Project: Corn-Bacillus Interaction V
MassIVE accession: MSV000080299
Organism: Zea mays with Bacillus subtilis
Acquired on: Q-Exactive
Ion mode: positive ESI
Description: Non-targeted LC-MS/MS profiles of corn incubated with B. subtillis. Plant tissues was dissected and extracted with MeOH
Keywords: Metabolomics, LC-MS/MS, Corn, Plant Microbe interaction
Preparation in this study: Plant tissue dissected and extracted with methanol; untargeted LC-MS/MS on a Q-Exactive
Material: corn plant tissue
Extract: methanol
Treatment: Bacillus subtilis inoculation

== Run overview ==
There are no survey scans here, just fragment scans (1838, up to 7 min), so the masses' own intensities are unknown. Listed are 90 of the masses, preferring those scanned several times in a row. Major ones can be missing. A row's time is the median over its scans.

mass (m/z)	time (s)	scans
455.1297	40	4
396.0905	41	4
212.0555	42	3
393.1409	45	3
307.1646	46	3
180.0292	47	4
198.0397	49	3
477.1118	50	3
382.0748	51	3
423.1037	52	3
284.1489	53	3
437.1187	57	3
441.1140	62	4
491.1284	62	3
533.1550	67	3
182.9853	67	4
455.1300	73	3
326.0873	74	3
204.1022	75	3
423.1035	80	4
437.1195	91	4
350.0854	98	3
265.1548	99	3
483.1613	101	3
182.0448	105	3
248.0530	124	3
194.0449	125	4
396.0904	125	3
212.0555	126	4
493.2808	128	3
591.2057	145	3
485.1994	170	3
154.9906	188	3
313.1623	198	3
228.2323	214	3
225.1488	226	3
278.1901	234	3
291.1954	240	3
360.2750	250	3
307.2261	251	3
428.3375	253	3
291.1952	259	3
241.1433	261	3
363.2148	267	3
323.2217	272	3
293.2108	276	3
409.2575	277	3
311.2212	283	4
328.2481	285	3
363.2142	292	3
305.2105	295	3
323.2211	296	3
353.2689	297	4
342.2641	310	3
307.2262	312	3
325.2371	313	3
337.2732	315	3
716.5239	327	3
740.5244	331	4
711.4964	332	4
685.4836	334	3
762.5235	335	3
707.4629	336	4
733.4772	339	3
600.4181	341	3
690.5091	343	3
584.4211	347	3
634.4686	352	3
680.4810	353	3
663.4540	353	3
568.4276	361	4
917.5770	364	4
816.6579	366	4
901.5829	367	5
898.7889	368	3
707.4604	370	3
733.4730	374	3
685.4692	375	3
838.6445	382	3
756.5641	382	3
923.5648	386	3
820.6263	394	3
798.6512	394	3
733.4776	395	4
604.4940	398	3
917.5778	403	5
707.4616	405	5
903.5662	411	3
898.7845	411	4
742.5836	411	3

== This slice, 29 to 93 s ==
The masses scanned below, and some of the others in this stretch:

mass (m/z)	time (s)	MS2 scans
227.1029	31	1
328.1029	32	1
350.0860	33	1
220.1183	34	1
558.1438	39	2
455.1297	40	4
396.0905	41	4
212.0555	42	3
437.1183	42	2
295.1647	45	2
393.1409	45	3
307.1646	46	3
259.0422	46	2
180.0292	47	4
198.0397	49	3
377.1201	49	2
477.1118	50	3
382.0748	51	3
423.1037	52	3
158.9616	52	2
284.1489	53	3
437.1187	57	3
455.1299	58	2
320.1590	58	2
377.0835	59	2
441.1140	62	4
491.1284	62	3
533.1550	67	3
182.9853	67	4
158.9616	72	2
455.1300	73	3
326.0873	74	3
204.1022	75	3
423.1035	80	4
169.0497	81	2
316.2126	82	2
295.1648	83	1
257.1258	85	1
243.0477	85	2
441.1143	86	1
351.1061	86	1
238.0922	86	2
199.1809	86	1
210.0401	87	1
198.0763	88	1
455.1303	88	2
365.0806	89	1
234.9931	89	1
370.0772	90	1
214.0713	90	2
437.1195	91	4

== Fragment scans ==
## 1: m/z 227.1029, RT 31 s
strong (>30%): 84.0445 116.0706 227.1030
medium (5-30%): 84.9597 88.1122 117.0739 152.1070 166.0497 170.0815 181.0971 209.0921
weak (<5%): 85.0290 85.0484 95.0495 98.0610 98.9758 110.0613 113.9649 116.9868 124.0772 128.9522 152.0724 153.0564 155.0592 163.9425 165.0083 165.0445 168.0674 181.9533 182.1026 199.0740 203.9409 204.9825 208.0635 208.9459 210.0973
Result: Tentative: PyroGlu-Pro (C10H14N2O4, [M+H]+), O=C1CCC(C(=O)N2CCCC2C(=O)O)N1, or a close isomer. Belongs to Organic acids and derivatives > Carboxylic acids and derivatives.
Peak formulas, by exact mass: 227.1030 = C10H15N2O4+ precursor; 209.0921 = C10H13N2O3+ (H2O lost); 181.0971 = C9H13N2O2+ (CH2O2 lost); 116.0706 = C5H10NO2+ (C5H5NO2 lost); 98.0610 = C5H8NO+ (C5H7NO3 lost); 84.0445 = C4H6NO+ (C6H9NO3 lost)

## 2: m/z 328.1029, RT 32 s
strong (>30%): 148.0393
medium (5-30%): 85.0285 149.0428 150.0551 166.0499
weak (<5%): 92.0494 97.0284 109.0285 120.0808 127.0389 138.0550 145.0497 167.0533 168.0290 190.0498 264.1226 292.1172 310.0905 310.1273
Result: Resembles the [M+H]+ spectrum of 3-[4-[(2S,3R,4S,5S,6R)-3,4,5-trihydroxy-6-(hydroxymethyl)oxan-2-yl]oxyphenyl]prop-2-enoic acid (O=C(O)C=Cc1ccc(OC2OC(CO)C(O)C(O)C2O)cc1, m/z 327.1074); the precursor differs by +N -CH. Formula C14H17NO8, [M+H]+. Treat the relationship as a lead only.
Peak formulas, by exact mass: 166.0499 = C8H8NO3+ (C6H10O5 lost); 148.0393 = C8H6NO2+ (C6H12O6 lost); 145.0497 = C6H9O4+ (C8H9NO4 lost); 127.0389 = C6H7O3+; 109.0285 = C6H5O2+; 97.0284 = C5H5O2+; 92.0494 = C6H6N+; 85.0285 = C4H5O2+

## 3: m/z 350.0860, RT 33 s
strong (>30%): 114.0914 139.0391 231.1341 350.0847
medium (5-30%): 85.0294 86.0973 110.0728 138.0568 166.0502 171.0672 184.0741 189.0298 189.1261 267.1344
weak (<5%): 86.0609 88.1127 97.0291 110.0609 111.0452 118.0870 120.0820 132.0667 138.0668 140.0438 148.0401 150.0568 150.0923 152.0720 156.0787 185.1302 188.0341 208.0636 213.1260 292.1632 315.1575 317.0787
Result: Comes out with scan 2, and the two masses fit one molecule, C14H17NO8, as [M+H]+ there and [M+Na]+ here. That would make the ion C14H17NNaO8+.
Peak formulas, by exact mass: 350.0847 = C14H17NNaO8+ precursor; 188.0341 = C10H6NO3+; 171.0672 = C11H9NO+•; 166.0502 = C8H8NO3+ (C6H9NaO5 lost); 156.0787 = C9H11NNa+ (C5H6O8 lost); 150.0923 = C9H12NO+ (C5H5NaO7 lost); 148.0401 = C8H6NO2+; 139.0391 = C7H7O3+; 114.0914 = C6H12NO+; 110.0609 = C6H8NO+; 97.0291 = C5H5O2+; 86.0973 = C5H12N+; 86.0609 = C4H8NO+; 85.0294 = C4H5O2+

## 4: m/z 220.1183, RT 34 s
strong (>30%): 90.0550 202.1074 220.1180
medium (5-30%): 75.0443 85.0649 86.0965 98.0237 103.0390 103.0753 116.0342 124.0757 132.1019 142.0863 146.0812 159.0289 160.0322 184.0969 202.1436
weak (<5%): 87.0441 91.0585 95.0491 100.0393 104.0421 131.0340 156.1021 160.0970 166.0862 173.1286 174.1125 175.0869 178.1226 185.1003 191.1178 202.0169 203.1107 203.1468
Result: C9H17NO5, [M+H]+: pantothenic acid or an isomer (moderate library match). CC(C)(CO)C(O)C(=O)NCCC(=O)O. Compound class: Organic oxygen compounds > Organooxygen compounds.
Peak formulas, by exact mass: 220.1180 = C9H18NO5+ precursor; 202.1074 = C9H16NO4+ (H2O lost); 184.0969 = C9H14NO3+ (2 H2O lost); 174.1125 = C8H16NO3+ (CH2O2 lost); 166.0862 = C9H12NO2+ (3 H2O lost); 160.0970 = C7H14NO3+ (C2H4O2 lost); 156.1021 = C8H14NO2+ (CH2O2 + H2O lost); 142.0863 = C7H12NO2+ (C2H6O3 lost); 124.0757 = C7H10NO+; 116.0342 = C4H6NO3+ (C5H12O2 lost); 103.0753 = C5H11O2+ (C4H7NO3 lost); 100.0393 = C4H6NO2+ (C5H12O3 lost); 98.0237 = C4H4NO2+; 95.0491 = C6H7O+; 90.0550 = C3H8NO2+ (C6H10O3 lost); 86.0965 = C5H12N+ (C4H6O5 lost); 85.0649 = C5H9O+ (C4H9NO4 lost)

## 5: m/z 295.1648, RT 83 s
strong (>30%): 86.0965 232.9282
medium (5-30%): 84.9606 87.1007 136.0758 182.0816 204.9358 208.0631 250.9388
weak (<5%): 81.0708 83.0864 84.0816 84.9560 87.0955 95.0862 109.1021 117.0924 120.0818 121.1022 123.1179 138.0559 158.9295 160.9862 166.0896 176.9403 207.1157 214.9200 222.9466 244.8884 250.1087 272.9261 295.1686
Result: [M+H]+ of C15H22N2O4; probably H-Leu-Tyr-OH, CC(C)CC(N)C(=O)NC(Cc1ccc(O)cc1)C(=O)O or a near isomer. (p = 0.86). Likely class: Carboxylic acids and derivatives.
Ranked candidates for C15H22N2O4 [M+H]+: H-Leu-Tyr-OH, CC(C)CC(N)C(=O)NC(Cc1ccc(O)cc1)C(=O)O 21%; Ile-Tyr, CCC(C)C(N)C(=O)NC(Cc1ccc(O)cc1)C(=O)O 14%; none of these 65%
Peak formulas, by exact mass: 295.1686 = C15H23N2O4+ precursor; 182.0816 = C9H12NO3+ (C6H11NO lost); 136.0758 = C8H10NO+ (C7H13NO3 lost); 120.0818 = C8H10N+ (C7H13NO4 lost); 86.0965 = C5H12N+

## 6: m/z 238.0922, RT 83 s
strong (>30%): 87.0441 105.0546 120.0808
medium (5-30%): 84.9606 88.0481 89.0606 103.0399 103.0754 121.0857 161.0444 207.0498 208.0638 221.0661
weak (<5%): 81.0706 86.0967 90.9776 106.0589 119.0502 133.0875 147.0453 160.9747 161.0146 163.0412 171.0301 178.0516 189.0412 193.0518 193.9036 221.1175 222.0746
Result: Likely formula C8H12O7 ([M+NH4]+, ion C8H16NO7+). (p = 0.76).
Peak formulas, by exact mass: 221.0661 = C8H13O7+ (NH3 lost); 207.0498 = C7H11O7+ (CH5N lost); 161.0444 = C6H9O5+ (C2H7NO2 lost); 105.0546 = C4H9O3+ (C4H7NO4 lost); 103.0754 = C5H11O2+ (C3H5NO5 lost); 103.0399 = C4H7O3+ (C4H9NO4 lost); 89.0606 = C4H9O2+ (C4H7NO5 lost); 87.0441 = C4H7O2+ (C4H9NO5 lost)

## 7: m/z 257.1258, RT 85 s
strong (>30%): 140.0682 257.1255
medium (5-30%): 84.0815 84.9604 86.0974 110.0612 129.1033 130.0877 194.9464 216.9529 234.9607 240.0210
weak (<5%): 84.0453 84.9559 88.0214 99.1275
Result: [M+Na]+ of C13H18N2O2, probably Coumaroyl putrescin, NCCCCNC(=O)C=Cc1ccc(O)cc1. This ion alone may not settle the call. (p = 0.81).
Peak formulas, by exact mass: 257.1255 = C13H18N2NaO2+ precursor; 140.0682 = C5H11NNaO2+ (C8H7N lost); 129.1033 = C6H13N2O+ (C7H5NaO lost); 86.0974 = C5H12N+ (C8H6NNaO2 lost); 84.0815 = C5H10N+ (C8H8NNaO2 lost); 84.0453 = C4H6NO+ (C9H12NNaO lost)

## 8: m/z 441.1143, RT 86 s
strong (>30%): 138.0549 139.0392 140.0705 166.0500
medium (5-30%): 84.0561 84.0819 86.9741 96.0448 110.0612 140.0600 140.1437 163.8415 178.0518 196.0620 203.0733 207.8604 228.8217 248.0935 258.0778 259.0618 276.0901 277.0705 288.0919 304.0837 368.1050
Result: Low-mass fragments fit 140.1437 C9H18N+, 96.0448 C5H6NO+. No confident formula. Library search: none.

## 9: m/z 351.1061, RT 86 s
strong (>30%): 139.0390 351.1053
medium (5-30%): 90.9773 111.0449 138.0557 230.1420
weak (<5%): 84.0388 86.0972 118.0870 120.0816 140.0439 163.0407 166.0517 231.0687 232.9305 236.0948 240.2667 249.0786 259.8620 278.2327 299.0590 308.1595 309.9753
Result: Low-mass fragments fit 138.0557 C7H8NO2+, 120.0816 C8H10N+, 118.0870 C5H12NO2+, 111.0449 C6H7O2+, 86.0972 C5H12N+. No confident formula. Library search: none.

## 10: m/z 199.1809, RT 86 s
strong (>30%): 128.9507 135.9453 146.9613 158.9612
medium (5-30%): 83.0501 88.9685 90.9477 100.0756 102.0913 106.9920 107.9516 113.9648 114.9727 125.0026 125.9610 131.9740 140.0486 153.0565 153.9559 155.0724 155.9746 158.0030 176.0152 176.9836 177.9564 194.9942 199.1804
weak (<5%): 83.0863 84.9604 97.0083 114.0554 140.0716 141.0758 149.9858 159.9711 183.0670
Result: Best ion formula, uncertain: C11H23N2O+. The call may need more than this one scan. Much of the strong signal is not assigned to this ion.

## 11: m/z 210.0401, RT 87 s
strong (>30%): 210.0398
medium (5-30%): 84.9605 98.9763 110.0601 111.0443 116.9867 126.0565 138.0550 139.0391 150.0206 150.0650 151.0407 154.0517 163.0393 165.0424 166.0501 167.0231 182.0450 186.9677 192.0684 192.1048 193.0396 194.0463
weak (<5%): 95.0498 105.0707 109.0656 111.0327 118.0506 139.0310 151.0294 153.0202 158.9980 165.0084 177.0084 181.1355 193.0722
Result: Ion formula C9H8NO5+; adduct and structure open. A better scan would help confirm this.

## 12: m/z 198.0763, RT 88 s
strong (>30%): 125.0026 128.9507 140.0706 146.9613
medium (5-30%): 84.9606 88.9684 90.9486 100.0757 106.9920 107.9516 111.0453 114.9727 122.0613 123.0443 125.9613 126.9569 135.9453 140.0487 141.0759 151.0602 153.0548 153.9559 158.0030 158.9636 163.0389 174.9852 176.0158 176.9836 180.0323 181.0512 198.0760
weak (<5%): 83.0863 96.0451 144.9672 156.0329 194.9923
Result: Best ion formula, uncertain: C9H12NO4+. A better scan would help confirm this. Much of the strong signal is not assigned to this ion.

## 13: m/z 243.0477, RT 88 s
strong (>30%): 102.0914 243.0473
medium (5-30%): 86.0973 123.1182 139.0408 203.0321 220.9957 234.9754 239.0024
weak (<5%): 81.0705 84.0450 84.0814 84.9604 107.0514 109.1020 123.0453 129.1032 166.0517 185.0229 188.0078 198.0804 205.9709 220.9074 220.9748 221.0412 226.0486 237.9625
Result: Elutes with scan 6, and the two masses fit one molecule, C8H12O7, as [M+NH4]+ there and [M+Na]+ here. Without that clue: Low-mass fragments fit 84.0450 C4H6NO+. No confident formula. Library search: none.

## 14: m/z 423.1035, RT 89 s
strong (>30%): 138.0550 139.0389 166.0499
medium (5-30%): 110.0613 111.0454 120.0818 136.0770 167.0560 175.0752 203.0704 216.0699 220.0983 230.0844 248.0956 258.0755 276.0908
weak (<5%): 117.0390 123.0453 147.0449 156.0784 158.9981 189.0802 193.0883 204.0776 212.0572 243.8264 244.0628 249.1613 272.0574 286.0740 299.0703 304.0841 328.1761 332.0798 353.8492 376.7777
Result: Tentatively DIMBOA, COc1ccc2c(c1)OC(O)C(=O)N2O (C9H9NO5, [2M+H]+). This ion alone may not settle the call. (p = 0.60).
Peak formulas, by exact mass: 276.0908 = C17H12N2O2+•; 258.0755 = C14H12NO4+ (C4H7NO6 lost); 248.0956 = C16H12N2O+•; 230.0844 = C16H10N2+•; 220.0983 = C12H14NO3+; 203.0704 = C12H11O3+; 175.0752 = C11H11O2+; 166.0499 = C8H8NO3+; 139.0389 = C7H7O3+; 138.0550 = C7H8NO2+; 120.0818 = C8H10N+

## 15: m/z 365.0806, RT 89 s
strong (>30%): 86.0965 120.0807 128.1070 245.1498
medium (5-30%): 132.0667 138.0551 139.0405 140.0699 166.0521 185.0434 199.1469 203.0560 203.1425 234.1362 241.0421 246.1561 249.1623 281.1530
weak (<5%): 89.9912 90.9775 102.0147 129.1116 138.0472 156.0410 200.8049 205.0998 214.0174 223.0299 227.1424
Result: Low-mass fragments fit 120.0807 C8H10N+, 86.0965 C5H12N+. Possible markers: 120.0807 (phenylalanine immonium), 86.0965 (leucine or isoleucine immonium). No confident formula. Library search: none.

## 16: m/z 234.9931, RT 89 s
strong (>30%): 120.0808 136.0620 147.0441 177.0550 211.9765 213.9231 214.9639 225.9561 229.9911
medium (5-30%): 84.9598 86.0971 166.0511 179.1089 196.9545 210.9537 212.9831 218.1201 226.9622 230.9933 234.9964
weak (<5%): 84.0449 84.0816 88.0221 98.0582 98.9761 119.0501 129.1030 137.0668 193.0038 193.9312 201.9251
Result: Likely inorganic or metal-containing ion. (p = 0.80)

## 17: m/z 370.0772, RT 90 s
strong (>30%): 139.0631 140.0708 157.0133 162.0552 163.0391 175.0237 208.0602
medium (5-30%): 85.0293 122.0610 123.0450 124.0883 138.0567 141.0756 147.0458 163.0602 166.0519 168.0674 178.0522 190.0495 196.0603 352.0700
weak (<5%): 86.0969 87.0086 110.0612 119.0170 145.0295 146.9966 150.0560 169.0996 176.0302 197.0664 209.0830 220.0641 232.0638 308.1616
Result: Likely formula C15H15NO10 ([M+H]+, ion C15H16NO10+). A better scan would help confirm this. (p = 0.71).
Peak formulas, by exact mass: 208.0602 = C10H10NO4+ (C5H6O6 lost); 196.0603 = C9H10NO4+ (C6H6O6 lost); 190.0495 = C10H8NO3+ (C5H8O7 lost); 175.0237 = C6H7O6+ (C9H9NO4 lost); 163.0391 = C9H7O3+; 162.0552 = C9H8NO2+; 157.0133 = C6H5O5+; 140.0708 = C7H10NO2+; 139.0631 = C7H9NO2+•; 123.0450 = C7H7O2+; 122.0610 = C7H8NO+; 85.0293 = C4H5O2+

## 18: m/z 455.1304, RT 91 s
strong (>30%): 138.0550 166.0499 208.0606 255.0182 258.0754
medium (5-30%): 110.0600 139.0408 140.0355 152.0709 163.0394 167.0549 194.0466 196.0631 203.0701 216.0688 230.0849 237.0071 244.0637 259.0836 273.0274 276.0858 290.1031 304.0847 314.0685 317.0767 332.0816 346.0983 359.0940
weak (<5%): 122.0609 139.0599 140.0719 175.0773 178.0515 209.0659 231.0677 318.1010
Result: Low-mass fragments fit 152.0709 C8H10NO2+. Formula candidates: C16H27N2O11S+ 0.11. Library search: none.

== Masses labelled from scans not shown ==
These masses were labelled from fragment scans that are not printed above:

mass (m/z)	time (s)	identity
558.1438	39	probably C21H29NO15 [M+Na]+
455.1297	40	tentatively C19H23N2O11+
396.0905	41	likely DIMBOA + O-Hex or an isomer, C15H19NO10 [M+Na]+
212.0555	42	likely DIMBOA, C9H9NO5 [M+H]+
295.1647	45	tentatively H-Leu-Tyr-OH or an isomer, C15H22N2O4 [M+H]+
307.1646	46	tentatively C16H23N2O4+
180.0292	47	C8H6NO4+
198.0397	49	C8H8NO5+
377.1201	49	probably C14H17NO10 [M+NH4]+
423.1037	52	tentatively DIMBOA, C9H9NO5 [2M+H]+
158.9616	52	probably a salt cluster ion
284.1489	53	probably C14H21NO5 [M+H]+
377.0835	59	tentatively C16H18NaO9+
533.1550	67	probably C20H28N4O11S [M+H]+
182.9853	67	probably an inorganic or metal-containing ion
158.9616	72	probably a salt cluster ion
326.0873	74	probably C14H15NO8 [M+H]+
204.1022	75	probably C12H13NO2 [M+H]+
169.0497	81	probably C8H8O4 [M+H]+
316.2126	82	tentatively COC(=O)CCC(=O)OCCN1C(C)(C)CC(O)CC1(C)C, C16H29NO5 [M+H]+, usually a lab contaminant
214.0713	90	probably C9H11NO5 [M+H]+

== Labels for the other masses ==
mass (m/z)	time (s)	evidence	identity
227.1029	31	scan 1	tentatively PyroGlu-Pro or an isomer, C10H14N2O4 [M+H]+
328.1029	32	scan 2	probably C14H17NO8 [M+H]+
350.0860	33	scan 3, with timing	probably [M+Na]+ of the molecule that gives 328.1029 (C14H17NO8)
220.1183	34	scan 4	tentatively pantothenic acid or an isomer, C9H17NO5 [M+H]+
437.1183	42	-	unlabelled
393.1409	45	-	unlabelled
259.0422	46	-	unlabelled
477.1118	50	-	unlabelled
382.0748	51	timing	probably [M+Na]+ of the molecule that gives 377.1201 (C14H17NO10)
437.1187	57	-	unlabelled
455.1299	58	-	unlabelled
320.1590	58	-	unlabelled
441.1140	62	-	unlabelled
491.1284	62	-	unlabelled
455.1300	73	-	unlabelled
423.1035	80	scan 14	tentatively DIMBOA, C9H9NO5 [2M+H]+
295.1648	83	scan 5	likely H-Leu-Tyr-OH or an isomer, C15H22N2O4 [M+H]+
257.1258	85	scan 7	likely Coumaroyl putrescin, C13H18N2O2 [M+Na]+
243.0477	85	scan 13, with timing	probably [M+Na]+ of the molecule that gives 238.0922 (C8H12O7)
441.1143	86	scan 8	unlabelled
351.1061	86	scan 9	unlabelled
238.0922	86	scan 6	probably C8H12O7 [M+NH4]+
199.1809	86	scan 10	tentatively C11H23N2O+ (the spectrum may be mixed)
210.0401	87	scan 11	probably C9H8NO5+
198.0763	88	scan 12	tentatively C9H12NO4+ (the spectrum may be mixed)
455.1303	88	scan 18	unlabelled
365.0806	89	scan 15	unlabelled
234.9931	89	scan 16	probably an inorganic or metal-containing ion
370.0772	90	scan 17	probably C15H15NO10 [M+H]+
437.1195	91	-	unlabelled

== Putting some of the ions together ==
- At 32 s, 2 masses probably come from one molecule, C14H17NO8: 328.1029 [M+H]+ and 350.0860 [M+Na]+.
- At 49 s, 2 masses probably come from one molecule, C14H17NO10: 377.1201 [M+NH4]+ and 382.0748 [M+Na]+.
- At 86 s, 2 masses probably come from one molecule, C8H12O7: 238.0922 [M+NH4]+ and 243.0477 [M+Na]+.